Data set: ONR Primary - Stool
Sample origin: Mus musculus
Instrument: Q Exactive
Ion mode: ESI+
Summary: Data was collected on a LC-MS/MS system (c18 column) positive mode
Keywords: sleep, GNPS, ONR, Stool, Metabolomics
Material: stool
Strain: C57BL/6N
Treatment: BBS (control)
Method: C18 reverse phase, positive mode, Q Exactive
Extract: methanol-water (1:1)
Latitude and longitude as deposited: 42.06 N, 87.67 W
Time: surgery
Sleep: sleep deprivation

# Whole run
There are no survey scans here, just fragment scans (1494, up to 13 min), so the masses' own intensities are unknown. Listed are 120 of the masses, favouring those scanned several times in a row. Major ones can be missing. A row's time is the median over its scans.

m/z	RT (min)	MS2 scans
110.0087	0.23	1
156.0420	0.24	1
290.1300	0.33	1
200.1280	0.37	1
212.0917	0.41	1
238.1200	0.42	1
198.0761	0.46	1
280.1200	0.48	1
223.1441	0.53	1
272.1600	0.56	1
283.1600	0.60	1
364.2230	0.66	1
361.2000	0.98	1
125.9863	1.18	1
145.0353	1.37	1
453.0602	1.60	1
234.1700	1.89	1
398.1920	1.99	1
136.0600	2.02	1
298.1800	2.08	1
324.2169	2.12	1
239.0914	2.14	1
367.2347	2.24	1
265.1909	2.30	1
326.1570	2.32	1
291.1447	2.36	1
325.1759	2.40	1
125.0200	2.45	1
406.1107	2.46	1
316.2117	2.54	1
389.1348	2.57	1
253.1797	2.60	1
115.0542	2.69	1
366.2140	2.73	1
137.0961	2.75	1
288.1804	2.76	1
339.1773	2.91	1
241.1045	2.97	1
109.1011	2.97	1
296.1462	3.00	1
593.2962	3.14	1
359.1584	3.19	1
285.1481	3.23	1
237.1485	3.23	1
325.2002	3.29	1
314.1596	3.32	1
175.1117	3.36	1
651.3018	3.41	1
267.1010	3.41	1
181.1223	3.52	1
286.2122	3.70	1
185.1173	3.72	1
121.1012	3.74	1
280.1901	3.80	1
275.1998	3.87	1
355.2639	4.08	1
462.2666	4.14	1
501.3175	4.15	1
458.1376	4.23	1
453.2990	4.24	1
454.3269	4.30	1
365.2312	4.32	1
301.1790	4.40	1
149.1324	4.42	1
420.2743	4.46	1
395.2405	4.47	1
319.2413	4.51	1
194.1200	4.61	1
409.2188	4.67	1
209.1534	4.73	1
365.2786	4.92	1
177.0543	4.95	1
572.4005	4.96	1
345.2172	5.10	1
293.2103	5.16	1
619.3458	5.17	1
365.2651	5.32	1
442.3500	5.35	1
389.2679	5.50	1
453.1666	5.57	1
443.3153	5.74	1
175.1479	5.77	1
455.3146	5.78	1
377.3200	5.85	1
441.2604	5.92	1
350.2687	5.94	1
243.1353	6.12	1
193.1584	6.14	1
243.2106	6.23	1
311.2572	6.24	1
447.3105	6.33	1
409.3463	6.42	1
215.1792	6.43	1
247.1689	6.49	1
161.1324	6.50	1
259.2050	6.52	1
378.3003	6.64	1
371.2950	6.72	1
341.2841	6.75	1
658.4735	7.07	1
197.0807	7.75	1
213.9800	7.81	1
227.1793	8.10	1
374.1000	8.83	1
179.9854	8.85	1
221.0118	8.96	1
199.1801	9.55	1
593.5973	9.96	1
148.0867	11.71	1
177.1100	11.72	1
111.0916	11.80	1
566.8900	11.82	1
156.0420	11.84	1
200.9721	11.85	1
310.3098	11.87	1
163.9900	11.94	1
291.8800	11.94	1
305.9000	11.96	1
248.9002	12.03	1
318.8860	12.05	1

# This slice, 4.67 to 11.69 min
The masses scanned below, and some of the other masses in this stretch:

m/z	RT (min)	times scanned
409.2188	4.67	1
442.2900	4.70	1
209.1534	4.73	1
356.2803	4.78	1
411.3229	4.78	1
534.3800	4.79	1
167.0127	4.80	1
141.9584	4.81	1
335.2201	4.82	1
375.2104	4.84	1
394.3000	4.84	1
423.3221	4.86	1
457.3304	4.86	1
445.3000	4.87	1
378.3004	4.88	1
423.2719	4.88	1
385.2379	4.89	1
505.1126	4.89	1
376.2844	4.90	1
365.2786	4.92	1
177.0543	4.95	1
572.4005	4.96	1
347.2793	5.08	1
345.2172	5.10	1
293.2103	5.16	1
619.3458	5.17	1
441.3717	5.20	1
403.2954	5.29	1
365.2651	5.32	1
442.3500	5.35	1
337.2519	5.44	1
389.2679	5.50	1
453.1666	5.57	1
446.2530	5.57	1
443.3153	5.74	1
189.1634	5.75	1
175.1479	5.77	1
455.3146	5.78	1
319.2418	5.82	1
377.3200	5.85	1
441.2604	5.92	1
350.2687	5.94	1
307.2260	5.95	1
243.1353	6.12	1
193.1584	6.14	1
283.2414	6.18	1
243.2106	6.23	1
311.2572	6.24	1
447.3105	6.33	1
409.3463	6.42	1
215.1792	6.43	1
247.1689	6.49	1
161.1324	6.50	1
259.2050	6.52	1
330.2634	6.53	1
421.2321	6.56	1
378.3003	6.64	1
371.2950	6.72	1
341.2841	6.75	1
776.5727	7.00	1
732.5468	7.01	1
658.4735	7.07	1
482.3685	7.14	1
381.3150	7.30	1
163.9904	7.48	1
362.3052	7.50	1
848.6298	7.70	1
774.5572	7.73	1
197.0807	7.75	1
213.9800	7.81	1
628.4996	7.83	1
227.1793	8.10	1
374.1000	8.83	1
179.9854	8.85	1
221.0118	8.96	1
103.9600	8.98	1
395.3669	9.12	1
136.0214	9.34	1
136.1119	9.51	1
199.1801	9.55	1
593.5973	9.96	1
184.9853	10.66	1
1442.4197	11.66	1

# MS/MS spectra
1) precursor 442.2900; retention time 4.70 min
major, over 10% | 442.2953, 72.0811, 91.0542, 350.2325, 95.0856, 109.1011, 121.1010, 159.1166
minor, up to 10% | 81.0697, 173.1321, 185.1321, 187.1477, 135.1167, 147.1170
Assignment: Low-mass fragments fit 173.1321 C13H17+, 159.1166 C12H15+, 147.1170 C11H15+, 135.1167 C10H15+, 121.1010 C9H13+, 109.1011 C8H13+, 95.0856 C7H11+, 91.0542 C7H7+, 81.0697 C6H9+, 72.0811 C4H10N+. Often a marker: 91.0542 (benzyl or tropylium); isomers are possible. Candidate ion formulas, none certain: C22H40N3O6+, score 0.32.

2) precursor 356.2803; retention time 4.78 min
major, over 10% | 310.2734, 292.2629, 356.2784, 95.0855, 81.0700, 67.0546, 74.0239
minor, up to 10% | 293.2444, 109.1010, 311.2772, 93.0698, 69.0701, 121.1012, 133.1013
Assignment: Ion C20H38NO4+, likely [M+H]+ of C20H37NO4; structure open. A better scan would help confirm this. (p = 0.76).
Structure candidates for C20H37NO4 [M+H]+, most likely first:
NC(CCCCCCCCC=CCCCCCCCC(=O)O)C(=O)O (in silico) 10%
18-(carboxymethylamino)octadec-9-enoic acid, O=C(O)CCCCCCCC=CCCCCCCCCNCC(=O)O 8%
none of these 82%
Fragment ions:
356.2784 precursor
310.2734 C19H36NO2+
292.2629 C19H34NO+
133.1013 C10H13+
121.1012 C9H13+
109.1010 C8H13+
95.0855 C7H11+
93.0698 C7H9+
81.0700 C6H9+
74.0239 C2H4NO2+
69.0701 C5H9+
67.0546 C5H7+

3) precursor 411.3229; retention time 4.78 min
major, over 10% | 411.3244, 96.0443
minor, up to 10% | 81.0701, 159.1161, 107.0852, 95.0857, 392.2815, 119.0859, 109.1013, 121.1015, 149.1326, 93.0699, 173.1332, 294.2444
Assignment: Low-mass fragments fit 173.1332 C13H17+, 159.1161 C12H15+, 149.1326 C11H17+, 121.1015 C9H13+, 119.0859 C9H11+, 109.1013 C8H13+, 107.0852 C8H11+, 96.0443 C5H6NO+, 95.0857 C7H11+, 93.0699 C7H9+, 81.0701 C6H9+.

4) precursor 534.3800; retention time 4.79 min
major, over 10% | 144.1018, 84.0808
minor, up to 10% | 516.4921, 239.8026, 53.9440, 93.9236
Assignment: Best ion formula, uncertain: C31H52NO6+. A better scan would help confirm this. (p = 0.70).
Fragment ions:
144.1018 C7H14NO2+
84.0808 C5H10N+

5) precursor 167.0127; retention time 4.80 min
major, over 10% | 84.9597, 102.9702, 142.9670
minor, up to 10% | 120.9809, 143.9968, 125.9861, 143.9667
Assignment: Likely inorganic or metal-containing ion. (p = 0.80)

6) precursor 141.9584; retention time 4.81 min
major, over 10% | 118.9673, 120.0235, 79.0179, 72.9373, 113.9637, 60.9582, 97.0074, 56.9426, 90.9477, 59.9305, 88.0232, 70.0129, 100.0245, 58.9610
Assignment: Likely inorganic or metal-containing ion. A better scan would help confirm this. (p = 0.78)

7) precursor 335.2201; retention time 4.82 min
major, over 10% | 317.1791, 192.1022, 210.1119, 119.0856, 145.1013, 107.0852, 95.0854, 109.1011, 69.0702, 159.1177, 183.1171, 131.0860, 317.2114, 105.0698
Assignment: Best ion formula, uncertain: C18H32NaO4+. A better scan would help confirm this. (p = 0.73).
Fragment ions:
183.1171 C14H15+
159.1177 C12H15+
145.1013 C11H13+
131.0860 C10H11+
119.0856 C9H11+
109.1011 C8H13+
107.0852 C8H11+
105.0698 C8H9+
95.0854 C7H11+
69.0702 C5H9+

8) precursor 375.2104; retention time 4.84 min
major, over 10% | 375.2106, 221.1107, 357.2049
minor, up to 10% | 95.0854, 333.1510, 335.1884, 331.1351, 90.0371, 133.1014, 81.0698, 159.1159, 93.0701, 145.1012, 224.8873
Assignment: Low-mass fragments fit 95.0854 C7H11+. Candidate ion formulas, none certain: C21H31N2O2S+, score 0.09.

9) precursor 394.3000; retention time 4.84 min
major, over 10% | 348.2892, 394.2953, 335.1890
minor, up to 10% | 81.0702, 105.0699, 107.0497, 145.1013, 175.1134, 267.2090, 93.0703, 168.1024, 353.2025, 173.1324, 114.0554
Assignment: Low-mass fragments fit 173.1324 C13H17+, 168.1024 C9H14NO2+, 145.1013 C11H13+, 114.0554 C5H8NO2+, 107.0497 C7H7O+, 105.0699 C8H9+, 93.0703 C7H9+, 81.0702 C6H9+.

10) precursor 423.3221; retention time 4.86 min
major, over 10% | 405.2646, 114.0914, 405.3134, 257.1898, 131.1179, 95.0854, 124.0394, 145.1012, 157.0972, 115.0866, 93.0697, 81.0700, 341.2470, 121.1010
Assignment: Low-mass fragments fit 157.0972 C7H13N2O2+, 145.1012 C11H13+, 131.1179 C6H15N2O+, 124.0394 C6H6NO2+, 121.1010 C9H13+, 115.0866 C5H11N2O+, 114.0914 C6H12NO+, 95.0854 C7H11+, 93.0697 C7H9+, 81.0700 C6H9+.

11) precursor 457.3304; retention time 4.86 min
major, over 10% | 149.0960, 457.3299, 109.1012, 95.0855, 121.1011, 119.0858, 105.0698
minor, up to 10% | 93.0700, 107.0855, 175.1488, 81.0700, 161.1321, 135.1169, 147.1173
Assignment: The ion is C29H45O4+. A better scan would help confirm this. (p = 0.96).
Structure candidates for C29H44O4 [M+H]+, most likely first:
30-Norhederagenin, C=C1CCC2(C(=O)O)CCC3(C)C(=CCC4C5(C)CCC(O)C(C)(CO)C5CCC43C)C2C1 12%
CC1=C2C3=CCC4C5(C)CC(O)C(O)C(C)C5CCC4(C)C3(C)CCC2(C(=O)O)CCC1C 5%
none of these 83%
Fragment ions:
457.3299 precursor
175.1488 C13H19+
161.1321 C12H17+
149.0960 C10H13O+
147.1173 C11H15+
135.1169 C10H15+
121.1011 C9H13+
119.0858 C9H11+
109.1012 C8H13+
107.0855 C8H11+
105.0698 C8H9+
95.0855 C7H11+
93.0700 C7H9+
81.0700 C6H9+

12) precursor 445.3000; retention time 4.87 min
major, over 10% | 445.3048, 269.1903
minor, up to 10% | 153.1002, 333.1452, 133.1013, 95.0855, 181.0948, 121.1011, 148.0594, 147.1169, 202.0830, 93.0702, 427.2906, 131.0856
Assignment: Mass differences fit H2O to 427.2906. Low-mass fragments fit 147.1169 C11H15+, 133.1013 C10H13+, 131.0856 C10H11+, 121.1011 C9H13+, 95.0855 C7H11+, 93.0702 C7H9+.

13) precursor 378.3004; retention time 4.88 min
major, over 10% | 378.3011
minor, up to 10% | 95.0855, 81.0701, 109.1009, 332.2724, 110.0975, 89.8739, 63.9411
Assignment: The ion is C23H40NO3+.

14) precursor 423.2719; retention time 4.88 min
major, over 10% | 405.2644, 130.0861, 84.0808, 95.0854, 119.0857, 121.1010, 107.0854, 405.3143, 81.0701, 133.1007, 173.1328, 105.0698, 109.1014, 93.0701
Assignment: Low-mass fragments fit 173.1328 C13H17+, 133.1007 C10H13+, 130.0861 C6H12NO2+, 121.1010 C9H13+, 119.0857 C9H11+, 109.1014 C8H13+, 107.0854 C8H11+, 105.0698 C8H9+, 95.0854 C7H11+, 93.0701 C7H9+, 84.0808 C5H10N+, 81.0701 C6H9+. Often a marker: 84.0808 (lysine or pipecolate immonium); isomers are possible.

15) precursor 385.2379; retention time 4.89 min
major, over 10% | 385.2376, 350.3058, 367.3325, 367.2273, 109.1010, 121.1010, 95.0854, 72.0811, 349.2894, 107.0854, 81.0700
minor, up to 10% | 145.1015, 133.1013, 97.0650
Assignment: The ion is C24H33O4+. (p = 0.97). Class: Steroids and steroid derivatives. A better scan would help confirm this.
Structure candidates, most likely first:
Dehydrocholic acid, CC(CCC(=O)O)C1CCC2C3C(=O)CC4CC(=O)CCC4(C)C3CC(=O)C12C as [M+H-H2O]+ 29%
CC(CCC(=O)O)C1CCC2C3C=CC4=CC(=O)C5OC5C4(C)C3CCC12C as [M+H]+ 4%
none of these 67%
Fragment ions:
385.2376 precursor
367.2273 C24H31O3+
145.1015 C11H13+
133.1013 C10H13+
121.1010 C9H13+
109.1010 C8H13+
107.0854 C8H11+
97.0650 C6H9O+
95.0854 C7H11+
81.0700 C6H9+

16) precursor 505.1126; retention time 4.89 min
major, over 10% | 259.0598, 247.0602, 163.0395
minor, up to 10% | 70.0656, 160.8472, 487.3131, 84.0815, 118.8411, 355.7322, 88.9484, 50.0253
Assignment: Best ion formula, uncertain: C27H21O10+. (p = 0.71).
Structure candidates for C27H20O10 [M+H]+, most likely first:
O=c1oc(C=Cc2ccc(O)c(O)c2)cc(O)c1Cc1c(O)cc(C=Cc2ccc(O)c(O)c2)oc1=O 8%
O=c1oc(C=Cc2ccc(O)c(O)c2)cc(O)c1Cc1c(O)cc(C=Cc2ccc(O)cc2O)oc1=O (in silico) 4%
none of these 88%
Fragment ions:
259.0598 C14H11O5+
247.0602 C13H11O5+
163.0395 C9H7O3+

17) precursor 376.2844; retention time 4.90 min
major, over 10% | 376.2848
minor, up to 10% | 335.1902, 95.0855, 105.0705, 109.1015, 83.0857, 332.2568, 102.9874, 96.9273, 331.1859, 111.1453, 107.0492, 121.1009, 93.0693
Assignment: Best ion formula, uncertain: C23H38NO3+. (p = 0.83).
Structure candidates for C23H34O3 [M+NH4]+, most likely first:
C#CC1(O)CCC2C3CCC4CC5(CCC4(C)C3CCC21C)OCCO5 6%
C#CC1(O)CCC2(C)C(CCC3C2CCC2(C)C3CCC23OCCO3)C1 4%
none of these 90%
Fragment ions:
376.2848 precursor
332.2568 C21H34NO2+
121.1009 C9H13+
109.1015 C8H13+
107.0492 C7H7O+
105.0705 C8H9+
95.0855 C7H11+
93.0693 C7H9+
83.0857 C6H11+

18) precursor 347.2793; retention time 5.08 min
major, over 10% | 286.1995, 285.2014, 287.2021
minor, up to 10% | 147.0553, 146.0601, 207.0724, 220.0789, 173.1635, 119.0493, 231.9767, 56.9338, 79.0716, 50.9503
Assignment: Best ion formula, uncertain: C19H39O5+. Another ion of the same compound would help confirm this. Some main peaks are unassigned, so the spectrum may be mixed.

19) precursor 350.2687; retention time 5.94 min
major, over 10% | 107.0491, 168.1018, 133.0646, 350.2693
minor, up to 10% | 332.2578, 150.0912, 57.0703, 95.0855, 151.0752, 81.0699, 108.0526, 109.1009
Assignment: Ion C21H36NO3+, likely [M+H]+ of C21H35NO3; structure open. (p = 0.99).
Structure candidates for C21H35NO3 [M+H]+, most likely first:
CCCCCCCCCCCC(=O)NC(CO)Cc1ccc(O)cc1 (in silico) 23%
none of these 77%
Fragment ions:
350.2693 precursor
332.2578 C21H34NO2+
168.1018 C9H14NO2+
150.0912 C9H12NO+
133.0646 C9H9O+
107.0491 C7H7O+

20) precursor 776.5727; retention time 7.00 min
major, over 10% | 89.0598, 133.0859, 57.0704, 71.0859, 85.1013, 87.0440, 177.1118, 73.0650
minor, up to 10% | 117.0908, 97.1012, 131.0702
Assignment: Ion C38H82NO14+, likely [M+NH4]+ of C38H78O14; structure open. (p = 0.93). Class: Organooxygen compounds.
Structure candidates for C38H78O14 [M+NH4]+, most likely first:
CCCCCCCCCCCCOCCOCCOCCOCCOCCOCCOCCOCCOCCOCCOCCOCCOCCO 47%
none of these 53%
Fragment ions:
177.1118 C8H17O4+
133.0859 C6H13O3+
117.0908 C6H13O2+
97.1012 C7H13+
89.0598 C4H9O2+
87.0440 C4H7O2+
85.1013 C6H13+
73.0650 C4H9O+
71.0859 C5H11+
57.0704 C4H9+

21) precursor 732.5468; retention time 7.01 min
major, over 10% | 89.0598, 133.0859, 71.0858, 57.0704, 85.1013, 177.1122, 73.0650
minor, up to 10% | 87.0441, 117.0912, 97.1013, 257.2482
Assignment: Ion C36H78NO13+, likely [M+NH4]+ of C36H74O13; structure open. (p = 0.91). Class: Organooxygen compounds.
Structure candidates for C36H74O13 [M+NH4]+, most likely first:
CCCCCCCCCCCCOCCOCCOCCOCCOCCOCCOCCOCCOCCOCCOCCOCCO 46%
none of these 54%
Fragment ions:
177.1122 C8H17O4+
133.0859 C6H13O3+
117.0912 C6H13O2+
97.1013 C7H13+
89.0598 C4H9O2+
87.0441 C4H7O2+
85.1013 C6H13+
73.0650 C4H9O+
71.0858 C5H11+
57.0704 C4H9+

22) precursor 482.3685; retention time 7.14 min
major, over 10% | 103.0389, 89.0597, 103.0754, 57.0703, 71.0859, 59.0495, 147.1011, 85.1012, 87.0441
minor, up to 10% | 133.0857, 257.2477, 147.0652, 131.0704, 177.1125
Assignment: Ion C24H52NO8+, likely [M+NH4]+ of C24H48O8; structure open. (p = 0.98).
Structure candidates for C24H48O8 [M+NH4]+, most likely first:
3,6,9,12,15,18-Hexaoxatriacontanoic acid, CCCCCCCCCCCCOCCOCCOCCOCCOCCOCC(=O)O 24%
CCCCCCCCOCCOCCOCCOCCOCCOCC(=O)OC(C)(C)C 7%
none of these 69%
Fragment ions:
257.2477 C16H33O2+
177.1125 C8H17O4+
147.1011 C7H15O3+
147.0652 C6H11O4+
133.0857 C6H13O3+
131.0704 C6H11O3+
103.0754 C5H11O2+
103.0389 C4H7O3+
89.0597 C4H9O2+
87.0441 C4H7O2+
85.1012 C6H13+
71.0859 C5H11+
59.0495 C3H7O+
57.0703 C4H9+

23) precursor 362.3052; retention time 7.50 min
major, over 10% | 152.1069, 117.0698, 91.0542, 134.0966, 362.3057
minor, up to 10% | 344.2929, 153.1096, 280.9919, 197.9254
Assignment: The ion is C23H40NO2+. (p = 1.00). Class: Benzene and substituted derivatives.
Fragment ions:
362.3057 precursor
152.1069 C9H14NO+
134.0966 C9H12N+
117.0698 C9H9+
91.0542 C7H7+

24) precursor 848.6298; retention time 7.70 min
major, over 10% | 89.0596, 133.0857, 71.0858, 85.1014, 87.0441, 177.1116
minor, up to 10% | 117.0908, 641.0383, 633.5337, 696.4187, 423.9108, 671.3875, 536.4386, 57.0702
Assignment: Ion C42H90NO15+, likely [M+NH4]+ of C42H86O15; structure open. (p = 0.92). Class: Organooxygen compounds.
Fragment ions:
177.1116 C8H17O4+
133.0857 C6H13O3+
117.0908 C6H13O2+
89.0596 C4H9O2+
87.0441 C4H7O2+
85.1014 C6H13+
71.0858 C5H11+
57.0702 C4H9+

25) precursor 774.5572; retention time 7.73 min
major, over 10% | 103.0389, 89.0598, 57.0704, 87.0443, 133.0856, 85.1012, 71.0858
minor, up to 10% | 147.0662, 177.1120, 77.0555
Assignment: Ion C38H80NO14+, likely [M+NH4]+ of C38H76O14; structure open. (p = 0.98). Class: Carboxylic acids and derivatives.
Fragment ions:
177.1120 C8H17O4+
133.0856 C6H13O3+
103.0389 C4H7O3+
89.0598 C4H9O2+
87.0443 C4H7O2+
85.1012 C6H13+
71.0858 C5H11+
57.0704 C4H9+

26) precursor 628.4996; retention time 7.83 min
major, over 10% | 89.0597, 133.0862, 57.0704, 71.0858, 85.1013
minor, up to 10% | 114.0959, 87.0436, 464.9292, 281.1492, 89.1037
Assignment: Ion C32H70NO10+, likely [M+NH4]+ of C32H66O10; structure open. (p = 0.94).
Structure candidates for C32H66O10 [M+NH4]+, most likely first:
CCCCCCCCCCCCCCOCCOCCOCCOCCOCCOCCOCCOCCOCCO 50%
none of these 50%
Fragment ions:
133.0862 C6H13O3+
89.0597 C4H9O2+
87.0436 C4H7O2+
85.1013 C6H13+
71.0858 C5H11+
57.0704 C4H9+

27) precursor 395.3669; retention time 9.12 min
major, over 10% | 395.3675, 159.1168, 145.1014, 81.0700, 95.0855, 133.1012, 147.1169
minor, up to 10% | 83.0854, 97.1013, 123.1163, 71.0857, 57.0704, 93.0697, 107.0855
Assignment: The ion is C29H47+. (p = 0.99). Class: Steroids and steroid derivatives.
Fragment ions:
395.3675 precursor
159.1168 C12H15+
147.1169 C11H15+
145.1014 C11H13+
133.1012 C10H13+
123.1163 C9H15+
107.0855 C8H11+
97.1013 C7H13+
95.0855 C7H11+
93.0697 C7H9+
83.0854 C6H11+
81.0700 C6H9+
71.0857 C5H11+
57.0704 C4H9+

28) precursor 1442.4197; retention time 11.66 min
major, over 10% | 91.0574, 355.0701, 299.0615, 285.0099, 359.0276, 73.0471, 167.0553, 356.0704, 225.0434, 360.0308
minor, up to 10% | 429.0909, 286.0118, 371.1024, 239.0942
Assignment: Likely siloxane background ion. (p = 0.95)

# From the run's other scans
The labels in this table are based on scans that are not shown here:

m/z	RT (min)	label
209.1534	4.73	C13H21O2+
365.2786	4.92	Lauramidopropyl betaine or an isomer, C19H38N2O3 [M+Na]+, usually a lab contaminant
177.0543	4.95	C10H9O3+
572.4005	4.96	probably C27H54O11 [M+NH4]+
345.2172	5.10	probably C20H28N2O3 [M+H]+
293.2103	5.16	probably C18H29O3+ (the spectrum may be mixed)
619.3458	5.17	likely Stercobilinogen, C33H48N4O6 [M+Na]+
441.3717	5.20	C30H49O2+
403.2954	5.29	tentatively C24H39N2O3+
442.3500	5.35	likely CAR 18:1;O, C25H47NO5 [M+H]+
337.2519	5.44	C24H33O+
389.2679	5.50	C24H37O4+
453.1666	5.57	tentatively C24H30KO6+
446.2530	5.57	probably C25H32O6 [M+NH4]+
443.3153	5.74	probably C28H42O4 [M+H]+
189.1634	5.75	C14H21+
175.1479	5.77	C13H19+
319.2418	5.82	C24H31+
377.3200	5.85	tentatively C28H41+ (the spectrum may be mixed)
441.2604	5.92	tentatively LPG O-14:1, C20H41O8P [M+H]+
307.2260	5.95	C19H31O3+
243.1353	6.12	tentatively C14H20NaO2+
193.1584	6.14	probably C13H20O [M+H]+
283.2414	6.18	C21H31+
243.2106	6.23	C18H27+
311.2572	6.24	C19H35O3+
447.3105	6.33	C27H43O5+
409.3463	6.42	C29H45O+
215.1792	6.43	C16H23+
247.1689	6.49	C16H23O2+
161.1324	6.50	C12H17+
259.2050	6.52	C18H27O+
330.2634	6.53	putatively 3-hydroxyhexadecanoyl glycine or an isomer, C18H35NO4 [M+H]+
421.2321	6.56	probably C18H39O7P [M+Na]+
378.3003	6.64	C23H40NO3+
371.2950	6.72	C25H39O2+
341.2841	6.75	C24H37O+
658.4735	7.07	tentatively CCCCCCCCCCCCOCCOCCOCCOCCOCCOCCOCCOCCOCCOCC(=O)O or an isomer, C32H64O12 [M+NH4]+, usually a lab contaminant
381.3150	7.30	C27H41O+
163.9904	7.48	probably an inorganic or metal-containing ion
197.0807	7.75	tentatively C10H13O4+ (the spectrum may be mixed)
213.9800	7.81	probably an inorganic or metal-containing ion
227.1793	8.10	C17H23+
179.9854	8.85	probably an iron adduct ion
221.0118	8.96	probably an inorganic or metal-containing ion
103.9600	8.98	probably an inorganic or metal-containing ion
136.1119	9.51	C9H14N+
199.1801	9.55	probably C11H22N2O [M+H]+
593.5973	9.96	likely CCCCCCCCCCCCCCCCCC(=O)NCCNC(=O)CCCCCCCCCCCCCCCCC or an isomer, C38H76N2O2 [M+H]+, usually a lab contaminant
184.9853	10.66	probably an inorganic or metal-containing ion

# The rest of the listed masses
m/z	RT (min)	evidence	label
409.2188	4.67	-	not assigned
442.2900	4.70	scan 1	not assigned
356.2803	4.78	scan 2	probably C20H37NO4 [M+H]+
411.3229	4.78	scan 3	not assigned
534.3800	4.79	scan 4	tentatively C31H52NO6+
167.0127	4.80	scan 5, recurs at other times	probably an inorganic or metal-containing ion (perhaps background, or a peak's tail)
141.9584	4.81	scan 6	probably an inorganic or metal-containing ion
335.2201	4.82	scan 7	tentatively C18H32NaO4+
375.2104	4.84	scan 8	not assigned
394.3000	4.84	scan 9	not assigned
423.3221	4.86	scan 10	not assigned
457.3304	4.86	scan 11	probably C29H45O4+
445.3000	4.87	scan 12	not assigned
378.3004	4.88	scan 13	probably C23H40NO3+
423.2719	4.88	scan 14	not assigned
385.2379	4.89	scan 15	probably C24H33O4+
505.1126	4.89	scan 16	tentatively C27H21O10+
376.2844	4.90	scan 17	tentatively C23H38NO3+
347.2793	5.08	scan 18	tentatively C19H39O5+ (the spectrum may be mixed)
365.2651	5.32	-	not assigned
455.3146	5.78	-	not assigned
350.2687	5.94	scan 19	probably C21H35NO3 [M+H]+
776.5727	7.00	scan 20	probably C38H78O14 [M+NH4]+, in a PEG-type series, so probably a contaminant
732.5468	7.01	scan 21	probably C36H74O13 [M+NH4]+, in a PEG-type series, so probably a contaminant
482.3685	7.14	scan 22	probably C24H48O8 [M+NH4]+, in a PEG-type series, so probably a contaminant
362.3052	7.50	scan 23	C23H40NO2+
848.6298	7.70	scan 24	probably C42H86O15 [M+NH4]+
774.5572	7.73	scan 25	probably C38H76O14 [M+NH4]+
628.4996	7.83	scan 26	probably C32H66O10 [M+NH4]+
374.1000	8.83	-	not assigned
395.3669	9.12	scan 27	C29H47+
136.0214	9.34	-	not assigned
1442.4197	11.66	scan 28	probably a siloxane background ion